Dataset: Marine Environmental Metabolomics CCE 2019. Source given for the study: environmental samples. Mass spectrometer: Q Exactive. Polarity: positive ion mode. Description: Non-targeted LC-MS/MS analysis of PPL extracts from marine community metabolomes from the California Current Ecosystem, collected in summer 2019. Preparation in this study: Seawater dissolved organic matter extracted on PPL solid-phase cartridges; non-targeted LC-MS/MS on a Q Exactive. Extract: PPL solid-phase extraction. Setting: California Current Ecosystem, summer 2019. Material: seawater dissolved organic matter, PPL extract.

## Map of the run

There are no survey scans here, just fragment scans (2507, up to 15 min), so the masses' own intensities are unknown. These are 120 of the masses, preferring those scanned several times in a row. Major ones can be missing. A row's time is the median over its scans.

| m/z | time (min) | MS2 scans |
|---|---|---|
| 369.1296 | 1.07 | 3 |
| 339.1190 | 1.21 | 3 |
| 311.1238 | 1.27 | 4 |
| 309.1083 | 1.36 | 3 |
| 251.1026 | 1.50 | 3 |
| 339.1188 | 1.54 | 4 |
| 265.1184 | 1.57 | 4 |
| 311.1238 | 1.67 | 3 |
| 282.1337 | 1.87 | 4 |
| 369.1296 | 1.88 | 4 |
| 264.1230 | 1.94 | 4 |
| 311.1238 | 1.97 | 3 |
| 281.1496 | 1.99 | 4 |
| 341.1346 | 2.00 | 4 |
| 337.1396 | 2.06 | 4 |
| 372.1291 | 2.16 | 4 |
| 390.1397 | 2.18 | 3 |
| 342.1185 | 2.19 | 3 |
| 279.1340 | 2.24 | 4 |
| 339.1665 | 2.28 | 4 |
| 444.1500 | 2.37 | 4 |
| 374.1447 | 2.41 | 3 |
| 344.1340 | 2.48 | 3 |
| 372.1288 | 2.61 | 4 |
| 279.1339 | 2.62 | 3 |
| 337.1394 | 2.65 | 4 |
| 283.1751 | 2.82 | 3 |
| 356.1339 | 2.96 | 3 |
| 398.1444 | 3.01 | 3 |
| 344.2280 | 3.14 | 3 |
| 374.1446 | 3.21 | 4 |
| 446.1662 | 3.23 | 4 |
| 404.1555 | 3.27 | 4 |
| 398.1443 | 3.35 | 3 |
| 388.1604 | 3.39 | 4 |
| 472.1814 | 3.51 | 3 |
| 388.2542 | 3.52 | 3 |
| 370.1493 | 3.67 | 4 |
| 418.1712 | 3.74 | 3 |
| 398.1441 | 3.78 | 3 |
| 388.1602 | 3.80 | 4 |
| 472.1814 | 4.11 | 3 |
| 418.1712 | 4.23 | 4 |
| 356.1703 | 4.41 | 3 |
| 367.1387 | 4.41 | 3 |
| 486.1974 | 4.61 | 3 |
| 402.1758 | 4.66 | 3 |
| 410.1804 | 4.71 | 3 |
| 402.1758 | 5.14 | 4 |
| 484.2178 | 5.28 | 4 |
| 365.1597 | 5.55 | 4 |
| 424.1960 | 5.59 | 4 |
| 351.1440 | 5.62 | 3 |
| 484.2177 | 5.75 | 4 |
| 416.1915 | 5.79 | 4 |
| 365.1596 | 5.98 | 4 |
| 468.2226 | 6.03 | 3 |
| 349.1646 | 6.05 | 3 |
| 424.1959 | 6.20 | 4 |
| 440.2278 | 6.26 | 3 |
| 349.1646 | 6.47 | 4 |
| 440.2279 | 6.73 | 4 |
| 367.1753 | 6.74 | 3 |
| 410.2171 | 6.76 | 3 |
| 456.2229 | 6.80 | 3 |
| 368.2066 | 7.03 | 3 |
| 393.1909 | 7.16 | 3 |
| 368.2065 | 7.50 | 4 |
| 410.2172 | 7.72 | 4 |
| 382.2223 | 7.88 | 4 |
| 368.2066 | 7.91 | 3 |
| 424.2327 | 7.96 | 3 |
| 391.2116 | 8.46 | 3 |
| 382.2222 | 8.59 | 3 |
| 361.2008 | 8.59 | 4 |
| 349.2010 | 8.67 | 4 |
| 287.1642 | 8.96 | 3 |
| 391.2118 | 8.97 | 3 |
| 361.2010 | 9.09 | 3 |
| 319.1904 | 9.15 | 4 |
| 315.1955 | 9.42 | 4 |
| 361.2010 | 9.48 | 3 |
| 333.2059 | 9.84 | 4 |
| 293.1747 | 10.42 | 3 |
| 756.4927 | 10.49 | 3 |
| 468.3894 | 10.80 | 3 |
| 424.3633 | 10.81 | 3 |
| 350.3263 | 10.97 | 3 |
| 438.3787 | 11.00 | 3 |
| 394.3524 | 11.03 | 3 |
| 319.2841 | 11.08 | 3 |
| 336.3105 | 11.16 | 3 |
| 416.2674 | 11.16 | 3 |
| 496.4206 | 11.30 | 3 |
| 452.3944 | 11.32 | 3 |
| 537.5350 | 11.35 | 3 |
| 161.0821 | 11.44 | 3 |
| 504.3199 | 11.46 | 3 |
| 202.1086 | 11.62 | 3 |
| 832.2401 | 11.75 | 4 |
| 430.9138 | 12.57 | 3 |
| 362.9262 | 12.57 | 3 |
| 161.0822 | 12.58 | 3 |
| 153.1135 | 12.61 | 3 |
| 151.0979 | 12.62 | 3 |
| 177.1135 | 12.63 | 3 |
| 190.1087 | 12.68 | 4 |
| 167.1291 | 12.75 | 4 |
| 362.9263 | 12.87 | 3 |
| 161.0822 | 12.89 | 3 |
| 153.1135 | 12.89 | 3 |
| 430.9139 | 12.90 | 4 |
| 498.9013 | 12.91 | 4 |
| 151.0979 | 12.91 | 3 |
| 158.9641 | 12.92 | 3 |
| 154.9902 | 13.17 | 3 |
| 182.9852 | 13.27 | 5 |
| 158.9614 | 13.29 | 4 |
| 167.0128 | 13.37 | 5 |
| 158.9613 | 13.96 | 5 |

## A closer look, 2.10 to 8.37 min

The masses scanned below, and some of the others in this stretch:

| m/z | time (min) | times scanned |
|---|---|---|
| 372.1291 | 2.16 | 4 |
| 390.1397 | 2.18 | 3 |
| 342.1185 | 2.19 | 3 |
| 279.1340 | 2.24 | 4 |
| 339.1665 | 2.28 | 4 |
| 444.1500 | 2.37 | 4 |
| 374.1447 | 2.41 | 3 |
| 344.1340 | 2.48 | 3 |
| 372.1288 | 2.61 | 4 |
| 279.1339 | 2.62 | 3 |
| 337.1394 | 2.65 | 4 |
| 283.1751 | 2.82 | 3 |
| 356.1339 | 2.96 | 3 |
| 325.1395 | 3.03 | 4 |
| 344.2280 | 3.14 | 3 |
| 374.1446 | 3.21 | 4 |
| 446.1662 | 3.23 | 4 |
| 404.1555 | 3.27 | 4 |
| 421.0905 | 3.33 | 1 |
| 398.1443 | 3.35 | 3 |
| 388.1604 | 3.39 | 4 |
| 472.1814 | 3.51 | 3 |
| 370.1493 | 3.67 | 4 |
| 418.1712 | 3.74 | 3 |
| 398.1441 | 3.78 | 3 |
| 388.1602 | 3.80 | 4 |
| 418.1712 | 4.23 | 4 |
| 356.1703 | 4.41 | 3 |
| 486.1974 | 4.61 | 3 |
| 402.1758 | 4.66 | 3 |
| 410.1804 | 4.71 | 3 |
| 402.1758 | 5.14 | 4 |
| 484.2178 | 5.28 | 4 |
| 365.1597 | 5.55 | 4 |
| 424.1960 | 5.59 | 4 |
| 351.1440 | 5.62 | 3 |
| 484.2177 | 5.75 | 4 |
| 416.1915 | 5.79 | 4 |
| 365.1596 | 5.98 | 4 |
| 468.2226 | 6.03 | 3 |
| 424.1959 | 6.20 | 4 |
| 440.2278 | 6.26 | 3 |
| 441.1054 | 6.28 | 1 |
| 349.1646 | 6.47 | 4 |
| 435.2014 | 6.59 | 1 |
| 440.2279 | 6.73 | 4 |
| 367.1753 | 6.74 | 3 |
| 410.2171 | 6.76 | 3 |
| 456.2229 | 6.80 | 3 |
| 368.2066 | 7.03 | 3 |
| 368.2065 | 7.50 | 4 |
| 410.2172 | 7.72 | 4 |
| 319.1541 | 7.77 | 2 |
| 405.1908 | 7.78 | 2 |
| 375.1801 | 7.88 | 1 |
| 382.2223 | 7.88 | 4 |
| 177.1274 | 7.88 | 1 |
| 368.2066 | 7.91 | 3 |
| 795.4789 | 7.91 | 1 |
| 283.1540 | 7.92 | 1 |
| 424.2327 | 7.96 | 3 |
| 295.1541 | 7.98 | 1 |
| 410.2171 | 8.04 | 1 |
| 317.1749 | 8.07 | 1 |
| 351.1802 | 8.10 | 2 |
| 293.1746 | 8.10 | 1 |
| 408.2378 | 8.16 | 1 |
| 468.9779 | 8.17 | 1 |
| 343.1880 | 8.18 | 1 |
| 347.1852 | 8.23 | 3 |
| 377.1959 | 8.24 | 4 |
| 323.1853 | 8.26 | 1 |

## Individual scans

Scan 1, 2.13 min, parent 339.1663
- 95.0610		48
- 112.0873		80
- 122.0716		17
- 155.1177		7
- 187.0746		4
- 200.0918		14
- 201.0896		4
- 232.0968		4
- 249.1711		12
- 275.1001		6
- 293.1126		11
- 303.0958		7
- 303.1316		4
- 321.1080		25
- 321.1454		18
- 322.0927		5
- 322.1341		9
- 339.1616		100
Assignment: Fragments with one fitting formula: 122.0716 C6H8N3+, 112.0873 C5H10N3+, 95.0610 C5H7N2+. No confident formula. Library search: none.

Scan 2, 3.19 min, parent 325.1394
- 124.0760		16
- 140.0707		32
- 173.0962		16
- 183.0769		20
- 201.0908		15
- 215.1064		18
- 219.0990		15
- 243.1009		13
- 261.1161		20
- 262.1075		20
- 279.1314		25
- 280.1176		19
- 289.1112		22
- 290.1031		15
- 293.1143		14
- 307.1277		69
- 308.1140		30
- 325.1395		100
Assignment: Ion formula C15H21N2O6+; adduct and structure open. A better scan would help confirm this. Confidence 0.94.
Peaks: 124.0760 C7H10NO+ | 140.0707 C7H10NO2+ | 183.0769 C8H11N2O3+ | 201.0908 C13H13O2+ | 215.1064 C14H15O2+ | 219.0990 C8H15N2O5+ | 262.1075 C14H16NO4+ | 290.1031 C15H16NO5+ | 293.1143 C14H17N2O5+ | 308.1140 C15H18NO6+ | 325.1395 C15H21N2O6+ precursor

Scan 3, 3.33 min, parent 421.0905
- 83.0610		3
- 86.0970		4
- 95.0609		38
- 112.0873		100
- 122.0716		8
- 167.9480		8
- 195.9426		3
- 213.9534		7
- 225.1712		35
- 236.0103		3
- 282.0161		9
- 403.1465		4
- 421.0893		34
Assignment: Fragments with one fitting formula: 122.0716 C6H8N3+, 112.0873 C5H10N3+, 95.0609 C5H7N2+. No confident formula. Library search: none.

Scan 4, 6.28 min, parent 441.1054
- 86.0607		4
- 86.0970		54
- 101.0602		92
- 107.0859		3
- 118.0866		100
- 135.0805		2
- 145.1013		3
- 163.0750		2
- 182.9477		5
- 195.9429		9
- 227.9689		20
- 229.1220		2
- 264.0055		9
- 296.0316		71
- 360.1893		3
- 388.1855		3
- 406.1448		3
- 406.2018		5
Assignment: Fragments with one fitting formula: 118.0866 C5H12NO2+, 101.0602 C5H9O2+, 86.0970 C5H12N+. Often a marker: 86.0970 (leucine or isoleucine immonium); isomers are possible. No confident formula. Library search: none.

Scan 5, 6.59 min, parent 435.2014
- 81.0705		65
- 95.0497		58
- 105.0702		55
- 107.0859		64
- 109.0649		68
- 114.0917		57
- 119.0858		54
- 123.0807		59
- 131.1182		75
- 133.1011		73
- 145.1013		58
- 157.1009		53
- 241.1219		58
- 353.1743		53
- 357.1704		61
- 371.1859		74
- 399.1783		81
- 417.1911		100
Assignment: Tentative composition C23H31O8+. The call may need more than this one scan. Confidence 0.72.
Peaks: 81.0705 C6H9+ | 95.0497 C6H7O+ | 105.0702 C8H9+ | 107.0859 C8H11+ | 109.0649 C7H9O+ | 119.0858 C9H11+ | 123.0807 C8H11O+ | 357.1704 C21H25O5+ | 371.1859 C22H27O5+ | 417.1911 C23H29O7+

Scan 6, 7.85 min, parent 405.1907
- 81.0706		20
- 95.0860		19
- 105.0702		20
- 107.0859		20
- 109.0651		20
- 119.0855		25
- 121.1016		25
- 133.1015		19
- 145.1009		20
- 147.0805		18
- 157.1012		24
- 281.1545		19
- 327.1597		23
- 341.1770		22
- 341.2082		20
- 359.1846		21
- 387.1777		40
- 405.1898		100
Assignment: Ion C22H29O7+, likely [M+H]+ of C22H28O7; structure open. Confidence 0.71.
Peaks: 81.0706 C6H9+ | 95.0860 C7H11+ | 105.0702 C8H9+ | 107.0859 C8H11+ | 109.0651 C7H9O+ | 119.0855 C9H11+ | 121.1016 C9H13+ | 147.0805 C10H11O+ | 281.1545 C19H21O2+ | 327.1597 C20H23O4+ | 405.1898 C22H29O7+ precursor

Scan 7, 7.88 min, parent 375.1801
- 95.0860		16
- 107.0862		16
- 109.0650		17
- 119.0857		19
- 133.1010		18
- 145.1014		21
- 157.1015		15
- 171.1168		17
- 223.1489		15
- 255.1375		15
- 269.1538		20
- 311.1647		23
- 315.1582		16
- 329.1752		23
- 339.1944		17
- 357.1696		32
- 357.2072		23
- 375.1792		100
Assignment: Ion formula C21H27O6+; adduct and structure open. Confidence 1.00.
Peaks: 95.0860 C7H11+ | 107.0862 C8H11+ | 109.0650 C7H9O+ | 119.0857 C9H11+ | 171.1168 C13H15+ | 223.1489 C17H19+ | 269.1538 C18H21O2+ | 311.1647 C20H23O3+ | 329.1752 C20H25O4+ | 375.1792 C21H27O6+ precursor

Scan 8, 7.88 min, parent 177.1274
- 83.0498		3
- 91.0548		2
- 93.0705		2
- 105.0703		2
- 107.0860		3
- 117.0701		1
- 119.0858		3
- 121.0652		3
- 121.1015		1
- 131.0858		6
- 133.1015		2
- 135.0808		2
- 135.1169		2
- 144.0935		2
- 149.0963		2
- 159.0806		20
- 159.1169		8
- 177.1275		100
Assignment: Ion formula C12H17O+; adduct and structure open. Confidence 1.00.
Peaks: 83.0498 C5H7O+ | 91.0548 C7H7+ | 93.0705 C7H9+ | 105.0703 C8H9+ | 107.0860 C8H11+ | 117.0701 C9H9+ | 119.0858 C9H11+ | 121.0652 C8H9O+ | 121.1015 C9H13+ | 131.0858 C10H11+ | 135.0808 C9H11O+ | 135.1169 C10H15+ | 149.0963 C10H13O+ | 159.1169 C12H15+ | 177.1275 C12H17O+ precursor

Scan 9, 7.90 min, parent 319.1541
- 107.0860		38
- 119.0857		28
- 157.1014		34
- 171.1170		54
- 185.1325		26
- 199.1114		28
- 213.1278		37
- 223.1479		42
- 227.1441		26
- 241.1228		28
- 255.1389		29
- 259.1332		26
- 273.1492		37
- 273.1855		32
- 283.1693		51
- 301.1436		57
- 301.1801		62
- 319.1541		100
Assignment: Ion formula C18H23O5+; adduct and structure open. Confidence 1.00.
Peaks: 107.0860 C8H11+ | 119.0857 C9H11+ | 171.1170 C13H15+ | 185.1325 C14H17+ | 199.1114 C14H15O+ | 213.1278 C15H17O+ | 223.1479 C17H19+ | 227.1441 C16H19O+ | 241.1228 C16H17O2+ | 255.1389 C17H19O2+ | 259.1332 C16H19O3+ | 273.1492 C17H21O3+ | 301.1436 C18H21O4+ | 319.1541 C18H23O5+ precursor

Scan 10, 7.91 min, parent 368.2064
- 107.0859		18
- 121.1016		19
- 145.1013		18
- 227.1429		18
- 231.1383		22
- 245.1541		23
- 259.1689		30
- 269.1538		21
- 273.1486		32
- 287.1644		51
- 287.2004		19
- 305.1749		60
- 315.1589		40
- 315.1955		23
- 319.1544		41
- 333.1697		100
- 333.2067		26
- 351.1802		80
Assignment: Ion C19H30NO6+, likely [M+NH4]+ of C19H26O6; structure open. Confidence 0.97.
Peaks: 107.0859 C8H11+ | 121.1016 C9H13+ | 227.1429 C16H19O+ | 231.1383 C15H19O2+ | 245.1541 C16H21O2+ | 269.1538 C18H21O2+ | 273.1486 C17H21O3+ | 287.1644 C18H23O3+ | 305.1749 C18H25O4+ | 319.1544 C18H23O5+

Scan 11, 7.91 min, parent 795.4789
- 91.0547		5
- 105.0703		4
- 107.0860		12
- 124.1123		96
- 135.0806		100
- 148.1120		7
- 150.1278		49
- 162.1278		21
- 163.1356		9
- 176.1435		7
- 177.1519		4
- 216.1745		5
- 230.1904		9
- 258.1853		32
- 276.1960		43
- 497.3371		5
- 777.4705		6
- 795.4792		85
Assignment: Fragments with one fitting formula: 162.1278 C11H16N+, 150.1278 C10H16N+, 135.0806 C9H11O+, 124.1123 C8H14N+, 107.0860 C8H11+. No confident formula. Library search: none.

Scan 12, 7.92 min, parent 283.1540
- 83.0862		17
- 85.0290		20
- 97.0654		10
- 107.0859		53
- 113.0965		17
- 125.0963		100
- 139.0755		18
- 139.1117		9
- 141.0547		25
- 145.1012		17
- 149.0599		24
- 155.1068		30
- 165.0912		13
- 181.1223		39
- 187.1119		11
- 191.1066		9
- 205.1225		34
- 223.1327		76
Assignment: Ion C15H23O5+, likely [M+H]+ of C15H22O5; structure open. Confidence 0.87.
Peaks: 83.0862 C6H11+ | 85.0290 C4H5O2+ | 97.0654 C6H9O+ | 107.0859 C8H11+ | 113.0965 C7H13O+ | 125.0963 C8H13O+ | 139.0755 C8H11O2+ | 139.1117 C9H15O+ | 141.0547 C7H9O3+ | 149.0599 C9H9O2+ | 155.1068 C9H15O2+ | 165.0912 C10H13O2+ | 181.1223 C11H17O2+ | 187.1119 C13H15O+ | 191.1066 C12H15O2+ | 205.1225 C13H17O2+ | 223.1327 C13H19O3+

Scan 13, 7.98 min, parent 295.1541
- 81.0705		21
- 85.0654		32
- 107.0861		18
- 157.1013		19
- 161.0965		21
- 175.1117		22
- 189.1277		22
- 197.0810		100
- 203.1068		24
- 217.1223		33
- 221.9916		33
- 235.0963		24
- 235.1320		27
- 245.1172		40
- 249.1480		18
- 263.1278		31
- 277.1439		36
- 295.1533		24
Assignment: Ion C16H23O5+, likely [M+H]+ of C16H22O5; structure open. Confidence 0.79.
Peaks: 81.0705 C6H9+ | 85.0654 C5H9O+ | 107.0861 C8H11+ | 161.0965 C11H13O+ | 175.1117 C12H15O+ | 189.1277 C13H17O+ | 197.0810 C10H13O4+ | 203.1068 C13H15O2+ | 217.1223 C14H17O2+ | 235.0963 C13H15O4+ | 245.1172 C15H17O3+ | 263.1278 C15H19O4+ | 277.1439 C16H21O4+ | 295.1533 C16H23O5+ precursor
Structure candidates for C16H22O5 [M+H]+, most likely first: COC1=C(OC)C(=O)C(CC=C(C)CCCO)=C(C)C1=O, p=0.21 | not listed, p=0.79

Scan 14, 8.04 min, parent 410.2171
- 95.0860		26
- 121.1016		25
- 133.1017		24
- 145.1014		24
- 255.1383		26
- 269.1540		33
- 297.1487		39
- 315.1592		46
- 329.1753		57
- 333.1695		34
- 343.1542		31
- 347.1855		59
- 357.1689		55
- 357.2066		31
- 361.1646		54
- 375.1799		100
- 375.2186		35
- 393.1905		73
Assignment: Ion C21H32NO7+, likely [M+NH4]+ of C21H28O7; structure open. Confidence 0.96.
Peaks: 95.0860 C7H11+ | 121.1016 C9H13+ | 269.1540 C18H21O2+ | 297.1487 C19H21O3+ | 315.1592 C19H23O4+ | 329.1753 C20H25O4+ | 343.1542 C20H23O5+ | 347.1855 C20H27O5+

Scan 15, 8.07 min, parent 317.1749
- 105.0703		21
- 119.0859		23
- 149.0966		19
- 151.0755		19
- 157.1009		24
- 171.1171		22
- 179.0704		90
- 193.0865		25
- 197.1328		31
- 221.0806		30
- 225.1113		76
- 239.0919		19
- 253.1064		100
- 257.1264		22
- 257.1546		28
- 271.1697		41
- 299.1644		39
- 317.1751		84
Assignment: Ion formula C19H25O4+; adduct and structure open. Confidence 0.99.
Peaks: 105.0703 C8H9+ | 119.0859 C9H11+ | 149.0966 C10H13O+ | 151.0755 C9H11O2+ | 171.1171 C13H15+ | 179.0704 C10H11O3+ | 193.0865 C11H13O3+ | 197.1328 C15H17+ | 221.0806 C12H13O4+ | 257.1546 C17H21O2+ | 271.1697 C18H23O2+ | 299.1644 C19H23O3+ | 317.1751 C19H25O4+ precursor

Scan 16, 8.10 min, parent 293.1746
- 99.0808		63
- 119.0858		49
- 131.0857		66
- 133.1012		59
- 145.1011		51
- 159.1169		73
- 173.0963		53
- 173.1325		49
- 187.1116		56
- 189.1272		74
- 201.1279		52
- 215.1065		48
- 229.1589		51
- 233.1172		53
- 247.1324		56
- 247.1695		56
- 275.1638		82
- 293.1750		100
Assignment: Ion formula C17H25O4+; adduct and structure open. Confidence 1.00.
Peaks: 99.0808 C6H11O+ | 119.0858 C9H11+ | 131.0857 C10H11+ | 159.1169 C12H15+ | 173.1325 C13H17+ | 187.1116 C13H15O+ | 189.1272 C13H17O+ | 201.1279 C14H17O+ | 215.1065 C14H15O2+ | 229.1589 C16H21O+ | 233.1172 C14H17O3+ | 247.1695 C16H23O2+ | 293.1750 C17H25O4+ precursor

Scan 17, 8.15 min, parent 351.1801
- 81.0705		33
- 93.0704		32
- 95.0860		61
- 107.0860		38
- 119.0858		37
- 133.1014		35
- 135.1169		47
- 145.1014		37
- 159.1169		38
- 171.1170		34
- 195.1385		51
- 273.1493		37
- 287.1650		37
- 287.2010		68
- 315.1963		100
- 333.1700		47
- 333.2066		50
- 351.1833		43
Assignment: Ion C19H27O6+, likely [M+H]+ of C19H26O6; structure open. Confidence 0.85.
Peaks: 81.0705 C6H9+ | 93.0704 C7H9+ | 95.0860 C7H11+ | 107.0860 C8H11+ | 119.0858 C9H11+ | 135.1169 C10H15+ | 159.1169 C12H15+ | 171.1170 C13H15+ | 195.1385 C12H19O2+ | 273.1493 C17H21O3+ | 287.1650 C18H23O3+ | 333.1700 C19H25O5+ | 351.1833 C19H27O6+ precursor

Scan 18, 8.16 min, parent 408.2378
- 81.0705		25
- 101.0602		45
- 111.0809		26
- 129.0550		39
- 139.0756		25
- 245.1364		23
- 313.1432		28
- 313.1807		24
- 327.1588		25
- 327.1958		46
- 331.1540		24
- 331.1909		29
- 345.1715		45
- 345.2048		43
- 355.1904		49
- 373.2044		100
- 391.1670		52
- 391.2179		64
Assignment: Ion C22H34NO6+, likely [M+NH4]+ of C22H30O6; structure open. Confidence 0.92.
Peaks: 81.0705 C6H9+ | 101.0602 C5H9O2+ | 111.0809 C7H11O+ | 129.0550 C6H9O3+ | 139.0756 C8H11O2+ | 313.1807 C20H25O3+ | 327.1958 C21H27O3+ | 331.1909 C20H27O4+ | 345.1715 C20H25O5+

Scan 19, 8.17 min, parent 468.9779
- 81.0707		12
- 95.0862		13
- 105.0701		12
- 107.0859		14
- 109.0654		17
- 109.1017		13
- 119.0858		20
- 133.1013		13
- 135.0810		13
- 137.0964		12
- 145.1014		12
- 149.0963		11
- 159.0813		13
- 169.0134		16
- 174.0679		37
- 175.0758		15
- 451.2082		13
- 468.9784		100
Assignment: Fragments with one fitting formula: 149.0963 C10H13O+, 137.0964 C9H13O+, 135.0810 C9H11O+, 119.0858 C9H11+, 109.1017 C8H13+, 109.0654 C7H9O+, 107.0859 C8H11+, 105.0701 C8H9+, 95.0862 C7H11+. No confident formula. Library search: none.

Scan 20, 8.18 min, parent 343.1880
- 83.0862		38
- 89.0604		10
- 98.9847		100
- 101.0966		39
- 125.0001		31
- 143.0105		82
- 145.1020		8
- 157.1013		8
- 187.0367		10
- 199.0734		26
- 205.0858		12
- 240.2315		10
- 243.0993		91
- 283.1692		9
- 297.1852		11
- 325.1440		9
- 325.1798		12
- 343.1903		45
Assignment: [M+H]+ of C14H31O7P; best candidate, uncertain: bis(2-butoxyethyl) 2-hydroxyethyl phosphate, CCCCOCCOP(=O)(OCCO)OCCOCCCC. Confidence 0.60. Class: Organic phosphoric acids and derivatives.
Peaks: 83.0862 C6H11+ | 89.0604 C4H9O2+ | 98.9847 H4O4P+ | 101.0966 C6H13O+ | 125.0001 C2H6O4P+ | 143.0105 C2H8O5P+ | 187.0367 C4H12O6P+ | 199.0734 C6H16O5P+ | 243.0993 C8H20O6P+ | 343.1903 C14H32O7P+ precursor
Structure candidates for C14H31O7P [M+H]+, most likely first: bis(2-butoxyethyl) 2-hydroxyethyl phosphate, CCCCOCCOP(=O)(OCCO)OCCOCCCC, p=0.60 | CCCCOCCOCCOP(=O)(O)OCCOCCCC (in silico), p=0.05 | not listed, p=0.35

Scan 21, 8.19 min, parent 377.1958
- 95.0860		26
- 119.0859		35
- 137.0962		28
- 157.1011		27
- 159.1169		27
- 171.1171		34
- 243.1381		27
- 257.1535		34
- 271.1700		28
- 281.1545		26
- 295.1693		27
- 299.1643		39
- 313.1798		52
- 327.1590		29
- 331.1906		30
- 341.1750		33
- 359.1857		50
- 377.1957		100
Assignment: Ion C21H29O6+, likely [M+H]+ of C21H28O6; structure open. Confidence 0.83. Class: Prenol lipids.
Peaks: 95.0860 C7H11+ | 119.0859 C9H11+ | 137.0962 C9H13O+ | 159.1169 C12H15+ | 171.1171 C13H15+ | 243.1381 C16H19O2+ | 257.1535 C17H21O2+ | 271.1700 C18H23O2+ | 281.1545 C19H21O2+ | 295.1693 C20H23O2+ | 299.1643 C19H23O3+ | 331.1906 C20H27O4+ | 341.1750 C21H25O4+ | 359.1857 C21H27O5+ | 377.1957 C21H29O6+ precursor

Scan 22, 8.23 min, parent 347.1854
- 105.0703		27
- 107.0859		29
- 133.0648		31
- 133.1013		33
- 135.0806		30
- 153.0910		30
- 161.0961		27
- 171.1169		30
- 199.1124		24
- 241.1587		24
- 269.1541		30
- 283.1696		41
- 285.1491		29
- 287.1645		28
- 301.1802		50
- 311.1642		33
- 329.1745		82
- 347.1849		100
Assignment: Ion formula C20H27O5+; adduct and structure open. Confidence 1.00.
Peaks: 105.0703 C8H9+ | 107.0859 C8H11+ | 133.0648 C9H9O+ | 135.0806 C9H11O+ | 153.0910 C9H13O2+ | 161.0961 C11H13O+ | 171.1169 C13H15+ | 199.1124 C14H15O+ | 241.1587 C17H21O+ | 269.1541 C18H21O2+ | 283.1696 C19H23O2+ | 285.1491 C18H21O3+ | 287.1645 C18H23O3+ | 301.1802 C19H25O3+ | 311.1642 C20H23O3+ | 347.1849 C20H27O5+ precursor

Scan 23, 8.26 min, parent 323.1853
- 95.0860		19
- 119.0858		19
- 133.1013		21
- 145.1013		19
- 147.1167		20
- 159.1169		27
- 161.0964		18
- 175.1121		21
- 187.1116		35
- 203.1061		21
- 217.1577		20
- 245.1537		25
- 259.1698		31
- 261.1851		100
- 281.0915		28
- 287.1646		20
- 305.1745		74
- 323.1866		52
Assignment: Ion C18H27O5+, likely [M+H]+ of C18H26O5; structure open. Confidence 0.83.
Peaks: 95.0860 C7H11+ | 119.0858 C9H11+ | 147.1167 C11H15+ | 159.1169 C12H15+ | 161.0964 C11H13O+ | 175.1121 C12H15O+ | 187.1116 C13H15O+ | 245.1537 C16H21O2+ | 259.1698 C17H23O2+ | 261.1851 C17H25O2+ | 287.1646 C18H23O3+ | 323.1866 C18H27O5+ precursor

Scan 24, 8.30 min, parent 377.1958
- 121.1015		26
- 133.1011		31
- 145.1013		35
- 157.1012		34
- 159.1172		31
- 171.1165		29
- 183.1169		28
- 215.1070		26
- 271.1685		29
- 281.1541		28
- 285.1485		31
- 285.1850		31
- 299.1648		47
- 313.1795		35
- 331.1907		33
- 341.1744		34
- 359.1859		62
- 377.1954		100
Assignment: Ion C21H29O6+, likely [M+H]+ of C21H28O6; structure open. Confidence 0.87.
Peaks: 121.1015 C9H13+ | 159.1172 C12H15+ | 171.1165 C13H15+ | 183.1169 C14H15+ | 215.1070 C14H15O2+ | 281.1541 C19H21O2+ | 285.1485 C18H21O3+ | 285.1850 C19H25O2+ | 299.1648 C19H23O3+ | 331.1907 C20H27O4+ | 359.1859 C21H27O5+ | 377.1954 C21H29O6+ precursor

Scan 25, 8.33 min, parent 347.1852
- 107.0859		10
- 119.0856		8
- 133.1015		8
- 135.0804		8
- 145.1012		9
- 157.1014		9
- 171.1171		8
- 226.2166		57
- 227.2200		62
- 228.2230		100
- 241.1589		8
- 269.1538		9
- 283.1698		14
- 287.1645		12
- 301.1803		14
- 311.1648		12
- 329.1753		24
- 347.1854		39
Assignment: Ion formula C20H27O5+; adduct and structure open. Some main peaks are unassigned, so the spectrum may be mixed.

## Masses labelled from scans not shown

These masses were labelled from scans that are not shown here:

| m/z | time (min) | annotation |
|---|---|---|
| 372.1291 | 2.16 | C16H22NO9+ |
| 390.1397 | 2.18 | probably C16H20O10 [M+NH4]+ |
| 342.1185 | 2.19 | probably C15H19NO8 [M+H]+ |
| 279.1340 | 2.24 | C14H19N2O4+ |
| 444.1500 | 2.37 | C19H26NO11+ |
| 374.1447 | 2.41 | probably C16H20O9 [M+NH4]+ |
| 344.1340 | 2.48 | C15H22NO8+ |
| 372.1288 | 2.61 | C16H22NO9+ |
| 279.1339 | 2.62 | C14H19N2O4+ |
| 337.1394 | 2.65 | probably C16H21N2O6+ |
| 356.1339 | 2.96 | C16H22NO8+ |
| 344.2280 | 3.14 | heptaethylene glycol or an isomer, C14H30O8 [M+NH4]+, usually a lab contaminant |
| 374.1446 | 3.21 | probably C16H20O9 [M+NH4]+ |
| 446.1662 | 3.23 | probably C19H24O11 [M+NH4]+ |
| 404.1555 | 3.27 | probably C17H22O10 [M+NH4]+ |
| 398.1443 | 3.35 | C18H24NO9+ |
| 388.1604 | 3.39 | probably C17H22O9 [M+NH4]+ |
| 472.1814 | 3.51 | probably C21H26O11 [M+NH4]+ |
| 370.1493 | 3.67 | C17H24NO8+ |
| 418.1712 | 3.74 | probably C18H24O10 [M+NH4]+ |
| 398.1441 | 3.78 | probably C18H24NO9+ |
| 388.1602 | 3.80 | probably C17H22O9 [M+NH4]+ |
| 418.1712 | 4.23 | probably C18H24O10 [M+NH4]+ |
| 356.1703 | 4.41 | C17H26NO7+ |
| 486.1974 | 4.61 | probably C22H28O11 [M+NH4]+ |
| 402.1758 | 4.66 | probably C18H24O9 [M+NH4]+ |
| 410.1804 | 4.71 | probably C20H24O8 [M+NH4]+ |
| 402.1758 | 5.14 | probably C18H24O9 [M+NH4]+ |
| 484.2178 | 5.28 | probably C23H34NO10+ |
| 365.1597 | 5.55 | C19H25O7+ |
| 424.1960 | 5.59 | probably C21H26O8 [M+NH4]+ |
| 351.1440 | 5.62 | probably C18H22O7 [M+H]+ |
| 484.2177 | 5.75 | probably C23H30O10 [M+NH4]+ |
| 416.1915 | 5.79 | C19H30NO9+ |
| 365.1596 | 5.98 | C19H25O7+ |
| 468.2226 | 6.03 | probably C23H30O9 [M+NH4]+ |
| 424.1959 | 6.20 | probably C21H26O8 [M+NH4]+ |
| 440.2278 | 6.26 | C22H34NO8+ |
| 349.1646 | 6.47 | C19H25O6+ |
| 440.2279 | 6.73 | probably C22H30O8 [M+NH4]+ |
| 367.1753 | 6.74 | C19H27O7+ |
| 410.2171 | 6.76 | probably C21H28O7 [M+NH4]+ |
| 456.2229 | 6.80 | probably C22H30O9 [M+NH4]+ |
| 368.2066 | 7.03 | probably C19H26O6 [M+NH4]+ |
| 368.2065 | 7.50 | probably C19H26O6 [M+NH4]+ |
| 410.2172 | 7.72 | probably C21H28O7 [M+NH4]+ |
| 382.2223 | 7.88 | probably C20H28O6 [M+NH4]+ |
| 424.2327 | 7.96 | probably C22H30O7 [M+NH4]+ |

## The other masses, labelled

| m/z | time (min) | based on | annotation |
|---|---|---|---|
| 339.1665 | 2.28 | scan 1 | not assigned |
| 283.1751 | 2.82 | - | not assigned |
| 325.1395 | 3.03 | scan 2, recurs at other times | probably C15H21N2O6+ (perhaps background, or a peak's tail) |
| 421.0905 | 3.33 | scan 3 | not assigned |
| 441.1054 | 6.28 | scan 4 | not assigned |
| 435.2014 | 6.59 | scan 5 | tentatively C23H31O8+ |
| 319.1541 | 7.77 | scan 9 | C18H23O5+ |
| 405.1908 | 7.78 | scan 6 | probably C22H28O7 [M+H]+ |
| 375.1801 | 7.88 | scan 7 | C21H27O6+ |
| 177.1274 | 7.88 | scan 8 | C12H17O+ |
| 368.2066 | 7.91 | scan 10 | probably C19H26O6 [M+NH4]+ |
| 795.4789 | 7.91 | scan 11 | not assigned |
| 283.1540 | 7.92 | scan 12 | probably C15H22O5 [M+H]+ |
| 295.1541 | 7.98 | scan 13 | probably C16H22O5 [M+H]+ |
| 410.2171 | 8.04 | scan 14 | probably C21H28O7 [M+NH4]+ |
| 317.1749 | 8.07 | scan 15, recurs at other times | C19H25O4+ (perhaps background, or a peak's tail) |
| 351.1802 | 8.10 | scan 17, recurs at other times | probably C19H26O6 [M+H]+ (perhaps background, or a peak's tail) |
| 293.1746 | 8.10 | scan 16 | C17H25O4+ |
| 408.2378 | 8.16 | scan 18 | probably C22H30O6 [M+NH4]+ |
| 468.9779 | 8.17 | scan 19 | not assigned |
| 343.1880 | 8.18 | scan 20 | tentatively bis(2-butoxyethyl) 2-hydroxyethyl phosphate, C14H31O7P [M+H]+, usually a lab contaminant |
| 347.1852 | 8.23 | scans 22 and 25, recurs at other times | C20H27O5+ (perhaps background, or a peak's tail) |
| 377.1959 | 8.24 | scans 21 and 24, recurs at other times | probably C21H28O6 [M+H]+ (perhaps background, or a peak's tail) |
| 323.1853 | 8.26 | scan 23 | probably C18H26O5 [M+H]+ |